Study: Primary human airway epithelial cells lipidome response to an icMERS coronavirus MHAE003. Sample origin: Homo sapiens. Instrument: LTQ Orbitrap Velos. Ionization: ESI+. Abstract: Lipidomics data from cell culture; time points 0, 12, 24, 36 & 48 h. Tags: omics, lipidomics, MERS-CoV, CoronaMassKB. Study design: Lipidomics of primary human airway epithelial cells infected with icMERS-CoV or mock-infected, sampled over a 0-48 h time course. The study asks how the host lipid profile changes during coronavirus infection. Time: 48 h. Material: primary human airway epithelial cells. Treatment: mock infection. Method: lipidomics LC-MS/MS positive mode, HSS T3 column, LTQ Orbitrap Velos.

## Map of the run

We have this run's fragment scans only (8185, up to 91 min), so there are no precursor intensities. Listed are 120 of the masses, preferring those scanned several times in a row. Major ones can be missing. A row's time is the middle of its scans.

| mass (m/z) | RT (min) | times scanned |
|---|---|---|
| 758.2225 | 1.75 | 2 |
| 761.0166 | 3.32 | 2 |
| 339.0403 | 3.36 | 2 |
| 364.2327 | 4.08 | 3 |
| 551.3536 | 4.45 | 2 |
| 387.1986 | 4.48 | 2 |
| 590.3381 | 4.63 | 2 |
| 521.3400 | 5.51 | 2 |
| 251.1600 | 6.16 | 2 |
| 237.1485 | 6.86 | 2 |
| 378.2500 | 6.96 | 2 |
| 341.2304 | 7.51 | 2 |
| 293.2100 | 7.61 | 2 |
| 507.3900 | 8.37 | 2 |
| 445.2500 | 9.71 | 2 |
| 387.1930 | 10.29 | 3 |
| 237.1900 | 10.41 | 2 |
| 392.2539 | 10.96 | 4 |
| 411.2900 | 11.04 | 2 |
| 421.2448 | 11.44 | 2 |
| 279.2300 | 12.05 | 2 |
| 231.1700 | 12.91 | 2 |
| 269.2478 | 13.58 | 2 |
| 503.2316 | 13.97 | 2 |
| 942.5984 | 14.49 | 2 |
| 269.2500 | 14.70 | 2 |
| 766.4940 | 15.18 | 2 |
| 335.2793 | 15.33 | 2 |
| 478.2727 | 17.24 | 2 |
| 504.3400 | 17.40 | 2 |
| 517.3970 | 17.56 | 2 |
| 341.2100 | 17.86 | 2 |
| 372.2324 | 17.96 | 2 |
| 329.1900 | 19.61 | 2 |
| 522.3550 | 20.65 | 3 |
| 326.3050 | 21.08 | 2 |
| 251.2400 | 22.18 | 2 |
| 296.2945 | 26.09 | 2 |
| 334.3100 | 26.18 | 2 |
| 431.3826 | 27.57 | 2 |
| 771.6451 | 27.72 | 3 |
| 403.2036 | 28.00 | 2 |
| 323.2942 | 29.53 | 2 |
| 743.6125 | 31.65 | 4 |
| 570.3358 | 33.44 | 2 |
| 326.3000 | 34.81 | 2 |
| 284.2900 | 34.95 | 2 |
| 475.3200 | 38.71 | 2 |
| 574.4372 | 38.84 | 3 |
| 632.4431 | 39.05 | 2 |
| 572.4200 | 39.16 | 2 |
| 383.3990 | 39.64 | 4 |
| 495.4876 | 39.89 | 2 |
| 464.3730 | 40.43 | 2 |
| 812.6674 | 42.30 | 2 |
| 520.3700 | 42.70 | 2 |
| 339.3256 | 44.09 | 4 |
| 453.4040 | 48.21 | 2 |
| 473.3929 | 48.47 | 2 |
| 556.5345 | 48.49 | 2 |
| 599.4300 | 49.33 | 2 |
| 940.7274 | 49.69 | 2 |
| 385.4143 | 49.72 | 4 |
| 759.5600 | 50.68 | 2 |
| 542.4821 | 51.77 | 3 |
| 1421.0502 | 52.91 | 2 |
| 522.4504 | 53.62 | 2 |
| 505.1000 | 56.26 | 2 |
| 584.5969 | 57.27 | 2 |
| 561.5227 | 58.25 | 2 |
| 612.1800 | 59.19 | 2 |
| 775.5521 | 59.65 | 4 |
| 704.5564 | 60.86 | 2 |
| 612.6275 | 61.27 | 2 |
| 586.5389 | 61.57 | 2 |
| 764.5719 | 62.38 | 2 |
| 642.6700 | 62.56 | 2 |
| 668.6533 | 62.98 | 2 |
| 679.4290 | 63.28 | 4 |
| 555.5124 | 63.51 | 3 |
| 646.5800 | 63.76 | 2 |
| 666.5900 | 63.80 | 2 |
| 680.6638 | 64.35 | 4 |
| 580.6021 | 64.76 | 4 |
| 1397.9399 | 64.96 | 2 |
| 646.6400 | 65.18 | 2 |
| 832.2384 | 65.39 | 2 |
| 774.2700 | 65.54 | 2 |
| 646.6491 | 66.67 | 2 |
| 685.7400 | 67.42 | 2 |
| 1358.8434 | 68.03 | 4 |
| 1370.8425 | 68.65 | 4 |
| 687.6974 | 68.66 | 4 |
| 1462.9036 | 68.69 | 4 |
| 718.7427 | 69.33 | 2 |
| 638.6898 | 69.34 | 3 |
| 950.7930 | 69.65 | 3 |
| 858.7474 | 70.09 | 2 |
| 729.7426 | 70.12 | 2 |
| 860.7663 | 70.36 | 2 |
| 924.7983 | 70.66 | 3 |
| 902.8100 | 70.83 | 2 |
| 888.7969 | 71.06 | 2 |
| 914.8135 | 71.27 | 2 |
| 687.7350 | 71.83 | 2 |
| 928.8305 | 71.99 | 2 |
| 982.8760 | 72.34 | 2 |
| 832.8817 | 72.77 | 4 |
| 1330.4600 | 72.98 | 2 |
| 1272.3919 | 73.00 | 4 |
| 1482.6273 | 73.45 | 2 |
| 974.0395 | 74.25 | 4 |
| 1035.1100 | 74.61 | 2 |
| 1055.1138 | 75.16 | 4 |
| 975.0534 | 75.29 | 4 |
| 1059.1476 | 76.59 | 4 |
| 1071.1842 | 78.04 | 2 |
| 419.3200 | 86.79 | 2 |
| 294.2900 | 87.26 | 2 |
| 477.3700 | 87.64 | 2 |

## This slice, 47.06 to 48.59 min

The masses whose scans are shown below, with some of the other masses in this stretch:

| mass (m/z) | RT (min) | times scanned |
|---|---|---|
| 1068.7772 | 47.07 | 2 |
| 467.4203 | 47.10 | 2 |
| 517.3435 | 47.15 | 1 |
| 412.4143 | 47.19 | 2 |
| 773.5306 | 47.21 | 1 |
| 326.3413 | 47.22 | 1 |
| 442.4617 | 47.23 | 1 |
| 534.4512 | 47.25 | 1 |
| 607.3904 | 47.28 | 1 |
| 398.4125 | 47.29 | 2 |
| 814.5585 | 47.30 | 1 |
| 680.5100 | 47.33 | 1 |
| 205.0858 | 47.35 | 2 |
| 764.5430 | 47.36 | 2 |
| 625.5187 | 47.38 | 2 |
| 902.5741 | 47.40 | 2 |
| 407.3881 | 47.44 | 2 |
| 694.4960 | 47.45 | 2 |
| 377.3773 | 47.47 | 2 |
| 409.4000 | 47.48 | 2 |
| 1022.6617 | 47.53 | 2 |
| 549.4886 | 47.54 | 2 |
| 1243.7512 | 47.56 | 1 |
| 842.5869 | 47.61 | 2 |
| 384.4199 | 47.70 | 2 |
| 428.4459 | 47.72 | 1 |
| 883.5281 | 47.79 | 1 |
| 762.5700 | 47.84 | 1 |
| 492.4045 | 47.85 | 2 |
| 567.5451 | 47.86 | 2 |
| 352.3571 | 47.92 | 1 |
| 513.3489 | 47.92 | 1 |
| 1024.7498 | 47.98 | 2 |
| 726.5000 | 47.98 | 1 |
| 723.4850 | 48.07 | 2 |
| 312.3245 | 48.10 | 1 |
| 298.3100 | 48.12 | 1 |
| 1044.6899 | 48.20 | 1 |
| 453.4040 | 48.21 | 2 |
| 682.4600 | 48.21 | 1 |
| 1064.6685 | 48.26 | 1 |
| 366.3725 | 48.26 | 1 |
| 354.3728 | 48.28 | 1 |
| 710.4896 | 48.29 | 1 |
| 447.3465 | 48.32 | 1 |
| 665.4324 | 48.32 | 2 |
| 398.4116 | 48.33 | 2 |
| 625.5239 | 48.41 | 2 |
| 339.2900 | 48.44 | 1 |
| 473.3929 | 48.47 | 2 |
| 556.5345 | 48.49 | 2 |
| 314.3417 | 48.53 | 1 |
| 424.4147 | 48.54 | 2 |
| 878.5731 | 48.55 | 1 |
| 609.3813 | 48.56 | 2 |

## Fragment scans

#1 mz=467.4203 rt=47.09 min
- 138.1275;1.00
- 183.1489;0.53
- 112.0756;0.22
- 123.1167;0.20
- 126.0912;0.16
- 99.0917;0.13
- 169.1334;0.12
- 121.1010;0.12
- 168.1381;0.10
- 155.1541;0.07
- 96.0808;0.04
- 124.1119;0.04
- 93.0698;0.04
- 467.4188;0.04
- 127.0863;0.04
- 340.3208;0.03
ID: Likely formula C28H54N2O3 ([M+H]+, ion C28H55N2O3+). Likely class: Fatty Acyls.
Peak formulas, by exact mass: m/z 93.0698 C7H9+; m/z 96.0808 C6H10N+; m/z 99.0917 C5H11N2+; m/z 112.0756 C6H10NO+; m/z 121.1010 C9H13+; m/z 123.1167 C9H15+; m/z 124.1119 C8H14N+; m/z 126.0912 C7H12NO+; m/z 138.1275 C9H16N+; m/z 155.1541 C9H19N2+; m/z 168.1381 C10H18NO+; m/z 169.1334 C9H17N2O+; m/z 183.1489 C10H19N2O+; m/z 467.4188 precursor

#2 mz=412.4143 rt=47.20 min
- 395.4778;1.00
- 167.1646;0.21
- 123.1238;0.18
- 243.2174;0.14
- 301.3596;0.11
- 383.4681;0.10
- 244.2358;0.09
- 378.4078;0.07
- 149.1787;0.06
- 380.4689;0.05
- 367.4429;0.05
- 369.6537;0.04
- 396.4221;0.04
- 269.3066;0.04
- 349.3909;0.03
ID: Best ion formula, uncertain: C26H54NO2+. Some main peaks are unassigned, so the spectrum may be mixed.

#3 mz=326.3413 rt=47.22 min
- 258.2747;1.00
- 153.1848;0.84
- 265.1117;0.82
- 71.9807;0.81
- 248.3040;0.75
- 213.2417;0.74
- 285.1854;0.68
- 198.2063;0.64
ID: Best ion formula, uncertain: C21H44NO+. May be an in-source fragment. Some main peaks are unassigned, so the spectrum may be mixed.

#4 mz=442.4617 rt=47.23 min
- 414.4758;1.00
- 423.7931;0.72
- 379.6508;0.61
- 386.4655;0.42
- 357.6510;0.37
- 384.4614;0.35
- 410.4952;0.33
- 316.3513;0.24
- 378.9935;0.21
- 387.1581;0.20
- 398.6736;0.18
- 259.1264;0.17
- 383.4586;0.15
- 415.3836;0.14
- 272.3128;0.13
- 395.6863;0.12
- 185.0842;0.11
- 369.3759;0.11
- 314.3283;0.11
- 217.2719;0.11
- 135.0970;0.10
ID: Best ion formula, uncertain: C28H60NO2+. This scan alone may not settle the call. Some main peaks are unassigned, so the spectrum may be mixed.

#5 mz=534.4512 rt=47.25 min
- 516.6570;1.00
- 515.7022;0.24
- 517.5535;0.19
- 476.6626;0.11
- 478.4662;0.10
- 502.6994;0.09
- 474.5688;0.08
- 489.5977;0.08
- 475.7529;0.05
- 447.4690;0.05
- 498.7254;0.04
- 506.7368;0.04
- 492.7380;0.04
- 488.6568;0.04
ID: Best ion formula, uncertain: C33H60NO4+. This scan alone may not settle the call.

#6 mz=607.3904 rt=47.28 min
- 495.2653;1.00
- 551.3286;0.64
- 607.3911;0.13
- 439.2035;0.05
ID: Best ion formula, uncertain: C38H56O4P+.
Peak formulas, by exact mass: m/z 439.2035 C26H32O4P+; m/z 495.2653 C30H40O4P+; m/z 551.3286 C34H48O4P+; m/z 607.3911 precursor
Possible structures for C38H55O4P [M+H]+ (probability): 0.14 CC(C)(C)c1ccc(OP(=O)(Oc2ccc(C(C)(C)C)cc2C(C)(C)C)Oc2ccc(C(C)(C)C)cc2C(C)(C)C)cc1 (in silico); 0.86 something else

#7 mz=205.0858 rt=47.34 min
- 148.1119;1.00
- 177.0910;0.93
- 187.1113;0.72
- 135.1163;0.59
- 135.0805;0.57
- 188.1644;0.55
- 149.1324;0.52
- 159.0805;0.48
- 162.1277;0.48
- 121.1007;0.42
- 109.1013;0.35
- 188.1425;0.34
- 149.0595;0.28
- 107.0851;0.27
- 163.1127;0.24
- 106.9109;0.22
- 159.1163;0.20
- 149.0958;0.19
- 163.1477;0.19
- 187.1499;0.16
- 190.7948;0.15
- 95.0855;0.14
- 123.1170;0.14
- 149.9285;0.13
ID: Best ion formula, uncertain: C12H13O3+.

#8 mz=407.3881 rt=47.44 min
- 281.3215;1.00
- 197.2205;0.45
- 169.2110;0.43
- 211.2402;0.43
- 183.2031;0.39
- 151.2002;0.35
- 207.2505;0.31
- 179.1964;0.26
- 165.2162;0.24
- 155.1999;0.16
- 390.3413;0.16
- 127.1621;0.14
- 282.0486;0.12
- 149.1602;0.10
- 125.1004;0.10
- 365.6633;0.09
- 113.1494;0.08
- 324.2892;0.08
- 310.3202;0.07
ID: The ion is C27H51O2+. This scan alone may not settle the call. Some main peaks are unassigned, so the spectrum may be mixed.

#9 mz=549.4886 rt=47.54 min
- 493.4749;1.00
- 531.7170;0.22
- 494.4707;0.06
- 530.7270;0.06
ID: Best ion formula, uncertain: C35H65O4+. This scan alone may not settle the call. Some main peaks are unassigned, so the spectrum may be mixed.

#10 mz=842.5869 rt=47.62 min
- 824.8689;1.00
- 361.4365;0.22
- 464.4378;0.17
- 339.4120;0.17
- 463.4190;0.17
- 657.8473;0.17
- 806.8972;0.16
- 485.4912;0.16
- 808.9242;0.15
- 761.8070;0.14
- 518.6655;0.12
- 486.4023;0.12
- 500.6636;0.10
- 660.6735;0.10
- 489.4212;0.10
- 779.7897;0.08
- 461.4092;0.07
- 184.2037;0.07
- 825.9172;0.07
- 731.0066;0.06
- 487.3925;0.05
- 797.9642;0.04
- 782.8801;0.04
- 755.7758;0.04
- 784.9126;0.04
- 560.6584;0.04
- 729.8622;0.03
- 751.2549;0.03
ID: Best ion formula, uncertain: C46H85NO10P+. This scan alone may not settle the call. Some main peaks are unassigned, so the spectrum may be mixed.

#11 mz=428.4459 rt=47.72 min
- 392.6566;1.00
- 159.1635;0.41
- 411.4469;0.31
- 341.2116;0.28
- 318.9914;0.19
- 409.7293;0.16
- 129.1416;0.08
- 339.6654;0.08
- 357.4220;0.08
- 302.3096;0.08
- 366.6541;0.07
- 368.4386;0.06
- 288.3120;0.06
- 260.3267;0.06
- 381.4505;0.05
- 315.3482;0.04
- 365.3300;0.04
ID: The ion is C27H58NO2+. This scan alone may not settle the call.

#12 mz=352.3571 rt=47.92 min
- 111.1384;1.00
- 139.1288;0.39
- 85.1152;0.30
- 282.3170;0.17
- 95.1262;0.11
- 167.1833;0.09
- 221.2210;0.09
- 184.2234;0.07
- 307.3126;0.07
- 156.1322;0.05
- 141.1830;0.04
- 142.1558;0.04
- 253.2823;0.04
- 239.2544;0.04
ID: Best ion formula, uncertain: C23H46NO+. This scan alone may not settle the call. Some main peaks are unassigned, so the spectrum may be mixed.

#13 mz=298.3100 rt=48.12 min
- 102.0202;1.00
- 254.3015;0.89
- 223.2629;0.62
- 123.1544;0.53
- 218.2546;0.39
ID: The ion is C19H40NO+. Some main peaks are unassigned, so the spectrum may be mixed.

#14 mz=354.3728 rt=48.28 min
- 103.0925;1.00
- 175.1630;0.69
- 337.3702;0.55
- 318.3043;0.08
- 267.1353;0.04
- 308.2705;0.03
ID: Best ion formula, uncertain: C23H48NO+. Some main peaks are unassigned, so the spectrum may be mixed.

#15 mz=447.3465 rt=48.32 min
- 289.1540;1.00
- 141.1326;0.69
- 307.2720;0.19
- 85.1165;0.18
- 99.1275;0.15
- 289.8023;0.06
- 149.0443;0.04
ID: Best ion formula, uncertain: C28H47O4+. This scan alone may not settle the call. Some main peaks are unassigned, so the spectrum may be mixed.

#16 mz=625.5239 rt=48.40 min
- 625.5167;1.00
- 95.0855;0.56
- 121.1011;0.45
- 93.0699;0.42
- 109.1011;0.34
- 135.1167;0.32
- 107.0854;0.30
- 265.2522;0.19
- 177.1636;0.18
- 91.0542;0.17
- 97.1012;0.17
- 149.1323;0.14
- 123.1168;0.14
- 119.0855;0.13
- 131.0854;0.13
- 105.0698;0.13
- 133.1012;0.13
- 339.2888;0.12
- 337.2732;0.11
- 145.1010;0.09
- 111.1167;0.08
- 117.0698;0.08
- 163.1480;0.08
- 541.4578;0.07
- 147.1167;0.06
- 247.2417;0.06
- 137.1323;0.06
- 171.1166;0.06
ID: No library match. No formula scored well. Small ions: 171.1166 C13H15+, 163.1480 C12H19+, 149.1323 C11H17+, 147.1167 C11H15+, 145.1010 C11H13+, 137.1323 C10H17+, 135.1167 C10H15+, 133.1012 C10H13+, 131.0854 C10H11+, 123.1168 C9H15+, 121.1011 C9H13+, 119.0855 C9H11+, 117.0698 C9H9+, 111.1167 C8H15+, 109.1011 C8H13+, 107.0854 C8H11+, 105.0698 C8H9+, 97.1012 C7H13+, 95.0855 C7H11+, 93.0699 C7H9+, 91.0542 C7H7+. Possible markers: 91.0542 (benzyl or tropylium).

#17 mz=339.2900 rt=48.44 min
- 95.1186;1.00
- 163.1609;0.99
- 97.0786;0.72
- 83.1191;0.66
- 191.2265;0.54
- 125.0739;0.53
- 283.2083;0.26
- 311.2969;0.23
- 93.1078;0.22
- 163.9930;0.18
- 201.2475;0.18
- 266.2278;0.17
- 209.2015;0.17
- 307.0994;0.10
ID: Best ion formula, uncertain: C21H39O3+. This scan alone may not settle the call.

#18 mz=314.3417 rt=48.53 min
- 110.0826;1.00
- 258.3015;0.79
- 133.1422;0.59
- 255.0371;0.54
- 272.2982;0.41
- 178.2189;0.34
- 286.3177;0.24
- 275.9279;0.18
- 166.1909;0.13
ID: Best ion formula, uncertain: C20H44NO+. This scan alone may not settle the call. Some main peaks are unassigned, so the spectrum may be mixed.

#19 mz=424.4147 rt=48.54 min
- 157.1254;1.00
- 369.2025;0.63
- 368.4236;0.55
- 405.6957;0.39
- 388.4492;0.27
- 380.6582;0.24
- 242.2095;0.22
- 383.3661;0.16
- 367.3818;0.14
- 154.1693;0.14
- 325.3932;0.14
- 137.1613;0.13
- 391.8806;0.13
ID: Best ion formula, uncertain: C27H54NO2+. This scan alone may not settle the call. Some main peaks are unassigned, so the spectrum may be mixed.

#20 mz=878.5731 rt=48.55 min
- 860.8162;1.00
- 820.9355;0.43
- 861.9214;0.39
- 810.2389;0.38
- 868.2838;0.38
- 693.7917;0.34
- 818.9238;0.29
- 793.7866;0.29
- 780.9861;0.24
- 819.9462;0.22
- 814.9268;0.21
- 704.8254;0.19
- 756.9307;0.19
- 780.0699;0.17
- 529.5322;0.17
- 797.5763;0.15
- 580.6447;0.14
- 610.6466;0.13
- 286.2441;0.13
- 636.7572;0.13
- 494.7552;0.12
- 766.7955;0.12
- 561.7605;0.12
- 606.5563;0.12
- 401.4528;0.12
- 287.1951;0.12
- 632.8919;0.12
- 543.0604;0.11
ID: Best ion formula, uncertain: C45H85NO13P+. Some main peaks are unassigned, so the spectrum may be mixed.

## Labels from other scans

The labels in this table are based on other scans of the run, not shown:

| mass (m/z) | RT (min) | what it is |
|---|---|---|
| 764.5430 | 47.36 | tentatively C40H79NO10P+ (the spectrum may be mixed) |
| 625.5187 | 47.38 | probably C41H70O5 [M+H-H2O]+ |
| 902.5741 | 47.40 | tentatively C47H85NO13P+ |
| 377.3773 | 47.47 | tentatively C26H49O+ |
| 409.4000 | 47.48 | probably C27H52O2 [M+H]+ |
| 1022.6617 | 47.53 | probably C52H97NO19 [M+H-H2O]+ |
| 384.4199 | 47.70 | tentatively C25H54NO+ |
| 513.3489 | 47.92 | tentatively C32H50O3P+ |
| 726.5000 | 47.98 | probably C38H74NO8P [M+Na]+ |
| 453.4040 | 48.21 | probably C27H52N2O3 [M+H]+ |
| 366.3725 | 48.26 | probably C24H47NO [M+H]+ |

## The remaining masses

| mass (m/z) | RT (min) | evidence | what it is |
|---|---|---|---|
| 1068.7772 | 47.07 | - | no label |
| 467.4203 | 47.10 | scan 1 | probably C28H54N2O3 [M+H]+ |
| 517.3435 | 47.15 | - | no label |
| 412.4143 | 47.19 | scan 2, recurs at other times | tentatively C26H54NO2+ (the spectrum may be mixed) (perhaps background, or a peak's tail) |
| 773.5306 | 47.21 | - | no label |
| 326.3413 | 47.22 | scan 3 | tentatively C21H44NO+ (the spectrum may be mixed) |
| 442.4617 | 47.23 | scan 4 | tentatively C28H60NO2+ (the spectrum may be mixed) |
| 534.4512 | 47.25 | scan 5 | tentatively C33H60NO4+ |
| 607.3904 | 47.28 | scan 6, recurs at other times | tentatively C38H56O4P+ (perhaps background, or a peak's tail) |
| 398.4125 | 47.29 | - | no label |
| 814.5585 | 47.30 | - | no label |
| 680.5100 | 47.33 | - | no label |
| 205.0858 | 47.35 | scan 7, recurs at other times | tentatively C12H13O3+ (perhaps background, or a peak's tail) |
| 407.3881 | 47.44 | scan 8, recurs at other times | probably C27H51O2+ (the spectrum may be mixed) (perhaps background, or a peak's tail) |
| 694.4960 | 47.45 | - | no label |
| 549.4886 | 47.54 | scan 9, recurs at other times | tentatively C35H65O4+ (the spectrum may be mixed) (perhaps background, or a peak's tail) |
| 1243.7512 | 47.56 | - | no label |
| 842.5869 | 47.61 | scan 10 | tentatively C46H85NO10P+ (the spectrum may be mixed) |
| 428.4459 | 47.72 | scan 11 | probably C27H58NO2+ |
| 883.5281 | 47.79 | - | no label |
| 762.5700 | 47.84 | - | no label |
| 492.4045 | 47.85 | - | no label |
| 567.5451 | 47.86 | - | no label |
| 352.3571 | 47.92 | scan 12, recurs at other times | tentatively C23H46NO+ (the spectrum may be mixed) (perhaps background, or a peak's tail) |
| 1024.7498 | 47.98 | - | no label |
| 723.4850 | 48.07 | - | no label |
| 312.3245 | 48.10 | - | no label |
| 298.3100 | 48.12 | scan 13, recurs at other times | probably C19H40NO+ (the spectrum may be mixed) (perhaps background, or a peak's tail) |
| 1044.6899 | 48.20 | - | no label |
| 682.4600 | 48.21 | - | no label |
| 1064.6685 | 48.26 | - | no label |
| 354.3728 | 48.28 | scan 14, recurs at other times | tentatively C23H48NO+ (the spectrum may be mixed) (perhaps background, or a peak's tail) |
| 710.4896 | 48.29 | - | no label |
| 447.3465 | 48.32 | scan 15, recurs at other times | tentatively C28H47O4+ (the spectrum may be mixed) (perhaps background, or a peak's tail) |
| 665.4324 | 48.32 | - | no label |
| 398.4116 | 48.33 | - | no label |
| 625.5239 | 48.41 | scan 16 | no label |
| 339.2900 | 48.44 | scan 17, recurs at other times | tentatively C21H39O3+ (perhaps background, or a peak's tail) |
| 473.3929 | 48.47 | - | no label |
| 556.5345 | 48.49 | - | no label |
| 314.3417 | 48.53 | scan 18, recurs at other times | tentatively C20H44NO+ (the spectrum may be mixed) (perhaps background, or a peak's tail) |
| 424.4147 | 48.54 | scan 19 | tentatively C27H54NO2+ (the spectrum may be mixed) |
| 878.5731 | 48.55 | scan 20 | tentatively C45H85NO13P+ (the spectrum may be mixed) |
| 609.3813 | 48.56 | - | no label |